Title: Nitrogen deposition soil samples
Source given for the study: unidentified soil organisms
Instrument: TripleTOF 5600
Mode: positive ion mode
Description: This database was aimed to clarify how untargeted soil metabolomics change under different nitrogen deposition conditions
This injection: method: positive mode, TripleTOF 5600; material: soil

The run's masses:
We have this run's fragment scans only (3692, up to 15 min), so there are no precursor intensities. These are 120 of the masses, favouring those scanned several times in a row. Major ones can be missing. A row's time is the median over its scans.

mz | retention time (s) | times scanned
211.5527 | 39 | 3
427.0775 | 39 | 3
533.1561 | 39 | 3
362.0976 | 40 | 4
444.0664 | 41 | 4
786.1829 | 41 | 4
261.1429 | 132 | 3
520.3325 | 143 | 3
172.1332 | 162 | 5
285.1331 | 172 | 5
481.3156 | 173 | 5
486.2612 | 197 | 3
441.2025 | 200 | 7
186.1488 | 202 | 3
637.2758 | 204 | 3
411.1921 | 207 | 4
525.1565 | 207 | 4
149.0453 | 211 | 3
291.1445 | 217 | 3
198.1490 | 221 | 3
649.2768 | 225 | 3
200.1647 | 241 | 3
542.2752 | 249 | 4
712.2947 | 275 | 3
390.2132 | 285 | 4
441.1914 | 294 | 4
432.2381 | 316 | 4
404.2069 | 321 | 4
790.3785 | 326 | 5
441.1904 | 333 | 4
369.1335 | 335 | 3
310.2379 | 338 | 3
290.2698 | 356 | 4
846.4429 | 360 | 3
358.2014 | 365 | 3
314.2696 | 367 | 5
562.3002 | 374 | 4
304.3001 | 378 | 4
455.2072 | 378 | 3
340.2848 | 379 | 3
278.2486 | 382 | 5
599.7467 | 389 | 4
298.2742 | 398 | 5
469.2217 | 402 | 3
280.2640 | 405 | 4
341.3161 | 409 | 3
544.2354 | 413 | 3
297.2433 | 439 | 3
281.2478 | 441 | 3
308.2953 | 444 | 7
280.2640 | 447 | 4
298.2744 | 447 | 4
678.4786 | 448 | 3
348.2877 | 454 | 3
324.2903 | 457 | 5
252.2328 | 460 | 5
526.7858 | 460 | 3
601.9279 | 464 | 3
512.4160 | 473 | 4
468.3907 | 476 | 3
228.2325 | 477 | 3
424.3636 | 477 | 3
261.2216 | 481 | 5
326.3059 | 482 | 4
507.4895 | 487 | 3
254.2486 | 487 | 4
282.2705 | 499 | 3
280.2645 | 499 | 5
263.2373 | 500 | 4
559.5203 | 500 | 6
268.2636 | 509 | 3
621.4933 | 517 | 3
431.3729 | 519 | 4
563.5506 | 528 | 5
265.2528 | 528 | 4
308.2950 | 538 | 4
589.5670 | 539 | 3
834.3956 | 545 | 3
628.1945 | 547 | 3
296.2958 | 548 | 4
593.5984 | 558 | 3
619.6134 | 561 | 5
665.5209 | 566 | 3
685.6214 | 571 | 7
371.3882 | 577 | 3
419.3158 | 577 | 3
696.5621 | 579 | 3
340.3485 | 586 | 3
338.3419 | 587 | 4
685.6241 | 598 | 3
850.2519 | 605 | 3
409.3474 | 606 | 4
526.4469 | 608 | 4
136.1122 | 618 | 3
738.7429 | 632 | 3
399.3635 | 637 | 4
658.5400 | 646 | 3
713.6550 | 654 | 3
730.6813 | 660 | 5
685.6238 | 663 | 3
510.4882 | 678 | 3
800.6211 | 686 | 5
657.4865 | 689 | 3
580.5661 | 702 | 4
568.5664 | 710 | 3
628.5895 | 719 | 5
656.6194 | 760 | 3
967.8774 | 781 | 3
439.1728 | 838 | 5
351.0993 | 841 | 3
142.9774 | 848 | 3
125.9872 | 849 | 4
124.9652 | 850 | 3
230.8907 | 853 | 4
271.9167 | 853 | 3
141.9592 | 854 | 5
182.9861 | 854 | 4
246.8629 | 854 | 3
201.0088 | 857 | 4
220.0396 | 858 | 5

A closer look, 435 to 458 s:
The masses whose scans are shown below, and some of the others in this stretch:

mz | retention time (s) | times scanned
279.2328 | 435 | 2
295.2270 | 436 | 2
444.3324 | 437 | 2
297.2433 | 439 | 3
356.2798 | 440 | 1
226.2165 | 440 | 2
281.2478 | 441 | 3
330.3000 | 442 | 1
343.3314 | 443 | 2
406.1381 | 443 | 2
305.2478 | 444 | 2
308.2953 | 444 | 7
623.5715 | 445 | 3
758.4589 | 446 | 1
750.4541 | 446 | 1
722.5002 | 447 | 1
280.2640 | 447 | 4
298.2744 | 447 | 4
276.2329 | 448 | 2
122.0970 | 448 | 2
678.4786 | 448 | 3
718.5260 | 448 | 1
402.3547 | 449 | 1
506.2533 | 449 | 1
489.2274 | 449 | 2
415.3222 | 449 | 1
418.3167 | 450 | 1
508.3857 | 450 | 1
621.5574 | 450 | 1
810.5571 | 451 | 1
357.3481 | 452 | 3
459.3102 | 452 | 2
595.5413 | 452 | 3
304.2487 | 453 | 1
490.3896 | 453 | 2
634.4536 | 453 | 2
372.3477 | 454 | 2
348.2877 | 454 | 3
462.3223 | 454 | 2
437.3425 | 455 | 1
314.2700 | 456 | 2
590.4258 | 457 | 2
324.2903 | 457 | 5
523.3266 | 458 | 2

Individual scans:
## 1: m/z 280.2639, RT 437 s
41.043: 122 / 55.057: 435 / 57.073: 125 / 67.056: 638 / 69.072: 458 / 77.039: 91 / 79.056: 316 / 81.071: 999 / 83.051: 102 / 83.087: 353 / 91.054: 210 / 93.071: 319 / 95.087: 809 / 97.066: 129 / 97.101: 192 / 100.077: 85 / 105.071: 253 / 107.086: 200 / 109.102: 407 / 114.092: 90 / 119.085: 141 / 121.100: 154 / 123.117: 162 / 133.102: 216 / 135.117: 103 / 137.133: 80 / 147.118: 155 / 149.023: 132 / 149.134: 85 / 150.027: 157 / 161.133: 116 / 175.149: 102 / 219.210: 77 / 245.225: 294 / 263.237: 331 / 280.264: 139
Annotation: The ion is C18H34NO+. Estimated probability 1.00. Class: Fatty Acyls.
Assigned peaks:
- 69.072 C5H9+
- 77.039 C6H5+
- 79.056 C6H7+
- 81.071 C6H9+
- 83.087 C6H11+
- 91.054 C7H7+
- 93.071 C7H9+
- 95.087 C7H11+
- 97.066 C6H9O+
- 97.101 C7H13+
- 100.077 C5H10NO+
- 105.071 C8H9+
- 107.086 C8H11+
- 109.102 C8H13+
- 114.092 C6H12NO+
- 119.085 C9H11+
- 121.100 C9H13+
- 123.117 C9H15+
- 133.102 C10H13+
- 135.117 C10H15+
- 137.133 C10H17+
- 147.118 C11H15+
- 149.134 C11H17+
- 219.210 C16H27+ (loss of C2H7NO)
- 245.225 C18H29+ (loss of H2O + NH3)
- 263.237 C18H31O+ (loss of NH3)
- 280.264 precursor

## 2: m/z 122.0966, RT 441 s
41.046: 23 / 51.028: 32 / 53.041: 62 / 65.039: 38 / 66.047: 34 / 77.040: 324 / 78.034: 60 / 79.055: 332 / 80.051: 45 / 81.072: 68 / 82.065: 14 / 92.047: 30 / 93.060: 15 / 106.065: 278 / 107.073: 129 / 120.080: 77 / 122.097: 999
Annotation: Likely formula C8H11N ([M+H]+, ion C8H12N+). Estimated probability 0.85.
Assigned peaks:
- 65.039 C5H5+ (loss of C3H7N)
- 77.040 C6H5+ (loss of C2H7N)
- 78.034 C5H4N+ (loss of C3H8)
- 79.055 C6H7+ (loss of C2H5N)
- 80.051 C5H6N+ (loss of C3H6)
- 82.065 C5H8N+ (loss of C3H4)
- 106.065 C7H8N+ (loss of CH4)
- 122.097 precursor
Candidates for C8H11N [M+H]+, with the chance of each:
- 2,4,6-Trimethylpyridine, Cc1cc(C)nc(C)c1, p=10%
- 3,5-Xylidine, Cc1cc(C)cc(N)c1, p=4%
- 2,3-Xylidine, Cc1cccc(N)c1C, p=3%
- 2,4-Dimethylaniline, Cc1ccc(N)c(C)c1, p=3%
- other, p=80%

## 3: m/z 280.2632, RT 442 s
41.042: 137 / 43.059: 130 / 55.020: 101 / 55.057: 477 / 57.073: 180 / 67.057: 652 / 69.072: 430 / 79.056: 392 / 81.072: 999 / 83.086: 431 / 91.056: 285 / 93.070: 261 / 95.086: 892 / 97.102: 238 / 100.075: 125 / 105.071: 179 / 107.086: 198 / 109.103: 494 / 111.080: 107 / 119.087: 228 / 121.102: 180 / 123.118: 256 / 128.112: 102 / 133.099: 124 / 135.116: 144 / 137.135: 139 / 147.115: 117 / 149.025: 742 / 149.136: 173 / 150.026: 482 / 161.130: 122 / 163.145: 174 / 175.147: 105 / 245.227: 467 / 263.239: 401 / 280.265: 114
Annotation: The ion is C18H34NO+.

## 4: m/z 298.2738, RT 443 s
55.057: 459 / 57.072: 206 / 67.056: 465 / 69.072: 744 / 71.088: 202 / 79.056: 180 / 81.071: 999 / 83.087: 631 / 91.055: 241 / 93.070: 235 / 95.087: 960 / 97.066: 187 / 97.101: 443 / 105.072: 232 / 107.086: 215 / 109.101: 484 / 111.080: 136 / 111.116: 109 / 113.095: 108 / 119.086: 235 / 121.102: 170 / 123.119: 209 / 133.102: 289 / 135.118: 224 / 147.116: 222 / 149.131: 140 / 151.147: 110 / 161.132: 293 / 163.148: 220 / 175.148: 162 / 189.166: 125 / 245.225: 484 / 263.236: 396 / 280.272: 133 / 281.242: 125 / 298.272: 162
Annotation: The ion is C18H36NO2+. Estimated probability 1.00.
Assigned peaks:
- 69.072 C5H9+
- 81.071 C6H9+
- 83.087 C6H11+
- 91.055 C7H7+
- 93.070 C7H9+
- 95.087 C7H11+
- 97.066 C6H9O+
- 97.101 C7H13+
- 105.072 C8H9+
- 107.086 C8H11+
- 109.101 C8H13+
- 111.080 C7H11O+
- 111.116 C8H15+
- 113.095 C7H13O+
- 119.086 C9H11+
- 121.102 C9H13+
- 123.119 C9H15+
- 133.102 C10H13+
- 135.118 C10H15+
- 147.116 C11H15+
- 151.147 C11H19+
- 161.132 C12H17+
- 163.148 C12H19+
- 245.225 C18H29+ (loss of 2 H2O + NH3)
- 263.236 C18H31O+ (loss of H2O + NH3)
- 298.272 precursor

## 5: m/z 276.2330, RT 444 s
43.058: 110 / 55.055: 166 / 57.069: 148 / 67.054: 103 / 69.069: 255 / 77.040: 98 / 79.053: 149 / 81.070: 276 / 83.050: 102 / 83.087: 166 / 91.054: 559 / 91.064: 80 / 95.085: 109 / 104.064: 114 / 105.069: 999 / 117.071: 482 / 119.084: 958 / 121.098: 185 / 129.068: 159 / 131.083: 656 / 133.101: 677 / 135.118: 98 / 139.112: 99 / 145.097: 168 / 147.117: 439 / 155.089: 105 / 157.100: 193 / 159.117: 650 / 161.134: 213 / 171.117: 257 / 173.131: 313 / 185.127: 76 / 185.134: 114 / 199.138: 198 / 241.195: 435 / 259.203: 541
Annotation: Best ion formula, uncertain: C18H30NO+. Estimated probability 0.78.
Assigned peaks:
- 55.055 C4H7+
- 57.069 C4H9+
- 67.054 C5H7+
- 69.069 C5H9+
- 77.040 C6H5+
- 81.070 C6H9+
- 83.050 C5H7O+
- 83.087 C6H11+
- 91.054 C7H7+
- 95.085 C7H11+
- 105.069 C8H9+
- 117.071 C9H9+
- 133.101 C10H13+
- 135.118 C10H15+
- 139.112 C9H15O+
- 147.117 C11H15+
- 159.117 C12H15+
- 161.134 C12H17+
- 241.195 C18H25+ (loss of H2O + NH3)

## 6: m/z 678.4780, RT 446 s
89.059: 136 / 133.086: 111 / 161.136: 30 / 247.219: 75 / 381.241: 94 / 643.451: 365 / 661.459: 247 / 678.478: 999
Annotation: Best ion formula, uncertain: C35H68NO11+. A better scan would help confirm this.

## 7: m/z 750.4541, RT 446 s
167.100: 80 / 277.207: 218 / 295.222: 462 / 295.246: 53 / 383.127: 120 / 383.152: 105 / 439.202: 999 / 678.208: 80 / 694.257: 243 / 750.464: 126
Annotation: Ranked ion formulas (unconfirmed): C37H69NO12P+, score 0.23. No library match.

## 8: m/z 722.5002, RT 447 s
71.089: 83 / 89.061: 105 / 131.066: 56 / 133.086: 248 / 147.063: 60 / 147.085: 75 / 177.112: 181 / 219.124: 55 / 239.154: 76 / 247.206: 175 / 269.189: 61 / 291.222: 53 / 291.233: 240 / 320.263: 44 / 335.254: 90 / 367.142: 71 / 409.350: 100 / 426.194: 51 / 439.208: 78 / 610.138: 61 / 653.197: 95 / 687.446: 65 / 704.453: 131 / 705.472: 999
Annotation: Best ion formula, uncertain: C37H72NO12+. A better scan would help confirm this.

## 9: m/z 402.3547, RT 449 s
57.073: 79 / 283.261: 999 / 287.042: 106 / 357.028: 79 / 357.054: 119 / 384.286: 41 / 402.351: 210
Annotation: Best ion formula, uncertain: C23H48NO4+. A better scan would help confirm this.

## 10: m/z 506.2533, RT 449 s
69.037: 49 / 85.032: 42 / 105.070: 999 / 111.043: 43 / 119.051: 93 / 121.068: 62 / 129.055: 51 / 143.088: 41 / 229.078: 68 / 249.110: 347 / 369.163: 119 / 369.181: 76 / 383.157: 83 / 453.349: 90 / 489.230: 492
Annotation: Neutral losses: NH3 to 489.230. Small ions: 105.070 C8H9+. Formula: undetermined. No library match.

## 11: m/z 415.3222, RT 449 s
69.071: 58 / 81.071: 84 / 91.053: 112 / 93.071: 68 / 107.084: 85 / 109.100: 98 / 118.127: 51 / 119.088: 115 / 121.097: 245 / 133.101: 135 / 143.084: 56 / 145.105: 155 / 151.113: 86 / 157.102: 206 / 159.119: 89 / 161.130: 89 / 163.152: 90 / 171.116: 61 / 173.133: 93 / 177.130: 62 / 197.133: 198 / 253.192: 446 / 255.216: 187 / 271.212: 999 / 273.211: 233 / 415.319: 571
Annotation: Best ion formula, uncertain: C27H43O3+. A better scan would help confirm this. Much of the strong signal is not assigned to this ion.

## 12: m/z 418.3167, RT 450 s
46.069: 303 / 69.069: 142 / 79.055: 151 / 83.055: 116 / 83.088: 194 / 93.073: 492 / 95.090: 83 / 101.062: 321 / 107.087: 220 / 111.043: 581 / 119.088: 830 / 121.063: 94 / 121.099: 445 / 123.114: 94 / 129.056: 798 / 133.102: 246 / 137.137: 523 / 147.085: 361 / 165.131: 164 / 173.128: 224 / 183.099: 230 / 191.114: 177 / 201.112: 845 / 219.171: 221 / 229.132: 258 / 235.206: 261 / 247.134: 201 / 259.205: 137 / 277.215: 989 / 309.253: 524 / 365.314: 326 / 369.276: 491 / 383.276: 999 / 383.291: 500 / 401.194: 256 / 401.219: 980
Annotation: Small ions: 133.102 C10H13+, 107.087 C8H11+, 79.055 C6H7+, 69.069 C5H9+. Formula: undetermined. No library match.

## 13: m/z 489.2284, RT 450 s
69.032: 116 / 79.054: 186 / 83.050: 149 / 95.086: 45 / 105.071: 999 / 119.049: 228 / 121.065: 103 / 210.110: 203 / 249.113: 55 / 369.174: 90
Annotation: Best ion formula, uncertain: C30H33O6+. This ion alone may not settle the call. Estimated probability 0.82.
Assigned peaks:
- 79.054 C6H7+
- 83.050 C5H7O+
- 95.086 C7H11+
- 105.071 C8H9+
- 119.049 C8H7O+
- 121.065 C8H9O+
- 249.113 C14H17O4+
- 369.174 C22H25O5+

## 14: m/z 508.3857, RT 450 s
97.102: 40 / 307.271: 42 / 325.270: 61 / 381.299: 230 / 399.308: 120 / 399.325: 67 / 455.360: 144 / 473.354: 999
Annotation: The ion is C26H54NO8+. A better scan would help confirm this.

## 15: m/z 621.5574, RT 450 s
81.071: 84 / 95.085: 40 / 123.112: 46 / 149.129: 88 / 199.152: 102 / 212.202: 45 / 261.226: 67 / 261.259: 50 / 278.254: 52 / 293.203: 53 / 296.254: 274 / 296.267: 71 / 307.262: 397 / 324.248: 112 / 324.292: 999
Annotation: Best ion formula, uncertain: C38H73N2O4+. Estimated probability 0.61.
Assigned peaks:
- 81.071 C6H9+
- 95.085 C7H11+
- 149.129 C6H17N2O2+
- 212.202 C13H26NO+
- 261.259 C19H33+
- 324.292 C20H38NO2+

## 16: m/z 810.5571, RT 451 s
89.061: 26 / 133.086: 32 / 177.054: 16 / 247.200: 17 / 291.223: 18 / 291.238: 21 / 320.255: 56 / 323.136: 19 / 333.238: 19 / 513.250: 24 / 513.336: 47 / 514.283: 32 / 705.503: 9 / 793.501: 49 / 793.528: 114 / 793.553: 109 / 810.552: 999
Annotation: Neutral losses: NH3 to 793.528. Small ions: 89.061 C4H9O2+. Possible markers: 89.061 (polyethylene glycol unit). Formula: undetermined. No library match.

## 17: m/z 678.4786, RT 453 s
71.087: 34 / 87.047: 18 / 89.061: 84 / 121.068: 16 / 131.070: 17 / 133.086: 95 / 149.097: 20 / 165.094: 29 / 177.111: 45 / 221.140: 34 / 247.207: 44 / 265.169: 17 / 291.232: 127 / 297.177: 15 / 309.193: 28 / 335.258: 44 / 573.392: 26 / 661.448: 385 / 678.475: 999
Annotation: Best ion formula, uncertain: C35H68NO11+. A better scan would help confirm this. Estimated probability 0.89.
Assigned peaks:
- 71.087 C5H11+
- 89.061 C4H9O2+
- 131.070 C6H11O3+
- 133.086 C6H13O3+
- 149.097 C10H13O+
- 177.111 C8H17O4+
- 221.140 C10H21O5+
- 247.207 C17H27O+
- 291.232 C19H31O2+
- 309.193 C14H29O7+
- 335.258 C21H35O3+
- 661.448 C35H65O11+ (loss of NH3)
- 678.475 precursor
Candidates for C35H64O11 [M+NH4]+, with the chance of each:
- CCCCCCCCCc1ccc(OCCOCCOCCOCCOCCOCCOCCOCCOCCOCCO)cc1, p=31%
- CCCCCCCCCc1ccccc1OCCOCCOCCOCCOCCOCCOCCOCCOCCOCCO, p=6%
- CC(C)CCCCCCc1ccc(OCCOCCOCCOCCOCCOCCOCCOCCOCCOCCO)cc1, p=6%
- other, p=57%

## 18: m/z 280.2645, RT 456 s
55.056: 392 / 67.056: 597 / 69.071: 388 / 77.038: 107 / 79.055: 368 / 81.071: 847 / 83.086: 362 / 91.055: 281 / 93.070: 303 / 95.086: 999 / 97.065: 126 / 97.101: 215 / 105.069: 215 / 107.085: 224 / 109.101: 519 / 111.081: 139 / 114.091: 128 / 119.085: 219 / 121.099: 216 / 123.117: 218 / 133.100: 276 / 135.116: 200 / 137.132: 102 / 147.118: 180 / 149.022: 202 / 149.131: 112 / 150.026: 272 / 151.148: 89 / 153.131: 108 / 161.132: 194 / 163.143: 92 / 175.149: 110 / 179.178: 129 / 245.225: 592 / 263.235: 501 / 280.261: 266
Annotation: The ion is C18H34NO+. Estimated probability 1.00. Class: Fatty Acyls.
Assigned peaks:
- 67.056 C5H7+
- 69.071 C5H9+
- 77.038 C6H5+
- 79.055 C6H7+
- 81.071 C6H9+
- 83.086 C6H11+
- 91.055 C7H7+
- 93.070 C7H9+
- 95.086 C7H11+
- 97.065 C6H9O+
- 97.101 C7H13+
- 105.069 C8H9+
- 107.085 C8H11+
- 109.101 C8H13+
- 111.081 C7H11O+
- 114.091 C6H12NO+
- 119.085 C9H11+
- 123.117 C9H15+
- 135.116 C10H15+
- 137.132 C10H17+
- 147.118 C11H15+
- 151.148 C11H19+
- 245.225 C18H29+ (loss of H2O + NH3)
- 280.261 precursor

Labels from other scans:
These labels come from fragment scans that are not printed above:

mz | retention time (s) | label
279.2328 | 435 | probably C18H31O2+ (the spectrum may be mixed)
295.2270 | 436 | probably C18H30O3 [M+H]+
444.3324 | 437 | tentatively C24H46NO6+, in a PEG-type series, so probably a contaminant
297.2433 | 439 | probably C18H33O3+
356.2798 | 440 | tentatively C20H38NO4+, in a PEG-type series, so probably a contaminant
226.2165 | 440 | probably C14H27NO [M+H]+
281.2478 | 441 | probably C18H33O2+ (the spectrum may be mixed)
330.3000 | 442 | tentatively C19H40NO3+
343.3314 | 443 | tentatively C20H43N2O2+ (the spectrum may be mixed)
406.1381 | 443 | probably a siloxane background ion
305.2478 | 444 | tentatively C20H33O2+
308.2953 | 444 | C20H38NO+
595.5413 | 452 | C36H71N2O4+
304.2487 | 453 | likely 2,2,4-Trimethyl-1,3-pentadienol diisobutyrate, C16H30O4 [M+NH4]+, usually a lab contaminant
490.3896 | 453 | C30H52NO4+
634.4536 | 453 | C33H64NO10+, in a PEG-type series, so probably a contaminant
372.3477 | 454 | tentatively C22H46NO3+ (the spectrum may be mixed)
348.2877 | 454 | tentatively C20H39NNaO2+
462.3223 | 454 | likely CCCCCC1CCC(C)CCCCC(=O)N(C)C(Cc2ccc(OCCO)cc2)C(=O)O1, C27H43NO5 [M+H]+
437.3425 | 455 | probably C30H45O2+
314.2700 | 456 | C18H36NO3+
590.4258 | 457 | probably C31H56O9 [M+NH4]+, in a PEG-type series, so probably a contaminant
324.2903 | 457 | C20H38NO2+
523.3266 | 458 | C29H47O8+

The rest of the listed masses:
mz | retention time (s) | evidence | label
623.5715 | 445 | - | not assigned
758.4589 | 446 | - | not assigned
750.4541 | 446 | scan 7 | not assigned
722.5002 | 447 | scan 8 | tentatively C37H72NO12+
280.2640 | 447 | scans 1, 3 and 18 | C18H34NO+
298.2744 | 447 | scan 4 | C18H36NO2+
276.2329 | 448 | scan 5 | tentatively C18H30NO+
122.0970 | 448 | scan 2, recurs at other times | probably C8H11N [M+H]+ (perhaps background, or a peak's tail)
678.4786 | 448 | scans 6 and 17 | tentatively C35H68NO11+, in a PEG-type series, so probably a contaminant
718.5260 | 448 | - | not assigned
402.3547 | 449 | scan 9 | tentatively C23H48NO4+
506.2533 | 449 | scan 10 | not assigned
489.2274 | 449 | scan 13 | tentatively C30H33O6+
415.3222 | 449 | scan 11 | tentatively C27H43O3+ (the spectrum may be mixed)
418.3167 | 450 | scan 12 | not assigned
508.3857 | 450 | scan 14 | probably C26H54NO8+
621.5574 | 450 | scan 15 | tentatively C38H73N2O4+
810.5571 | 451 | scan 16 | not assigned
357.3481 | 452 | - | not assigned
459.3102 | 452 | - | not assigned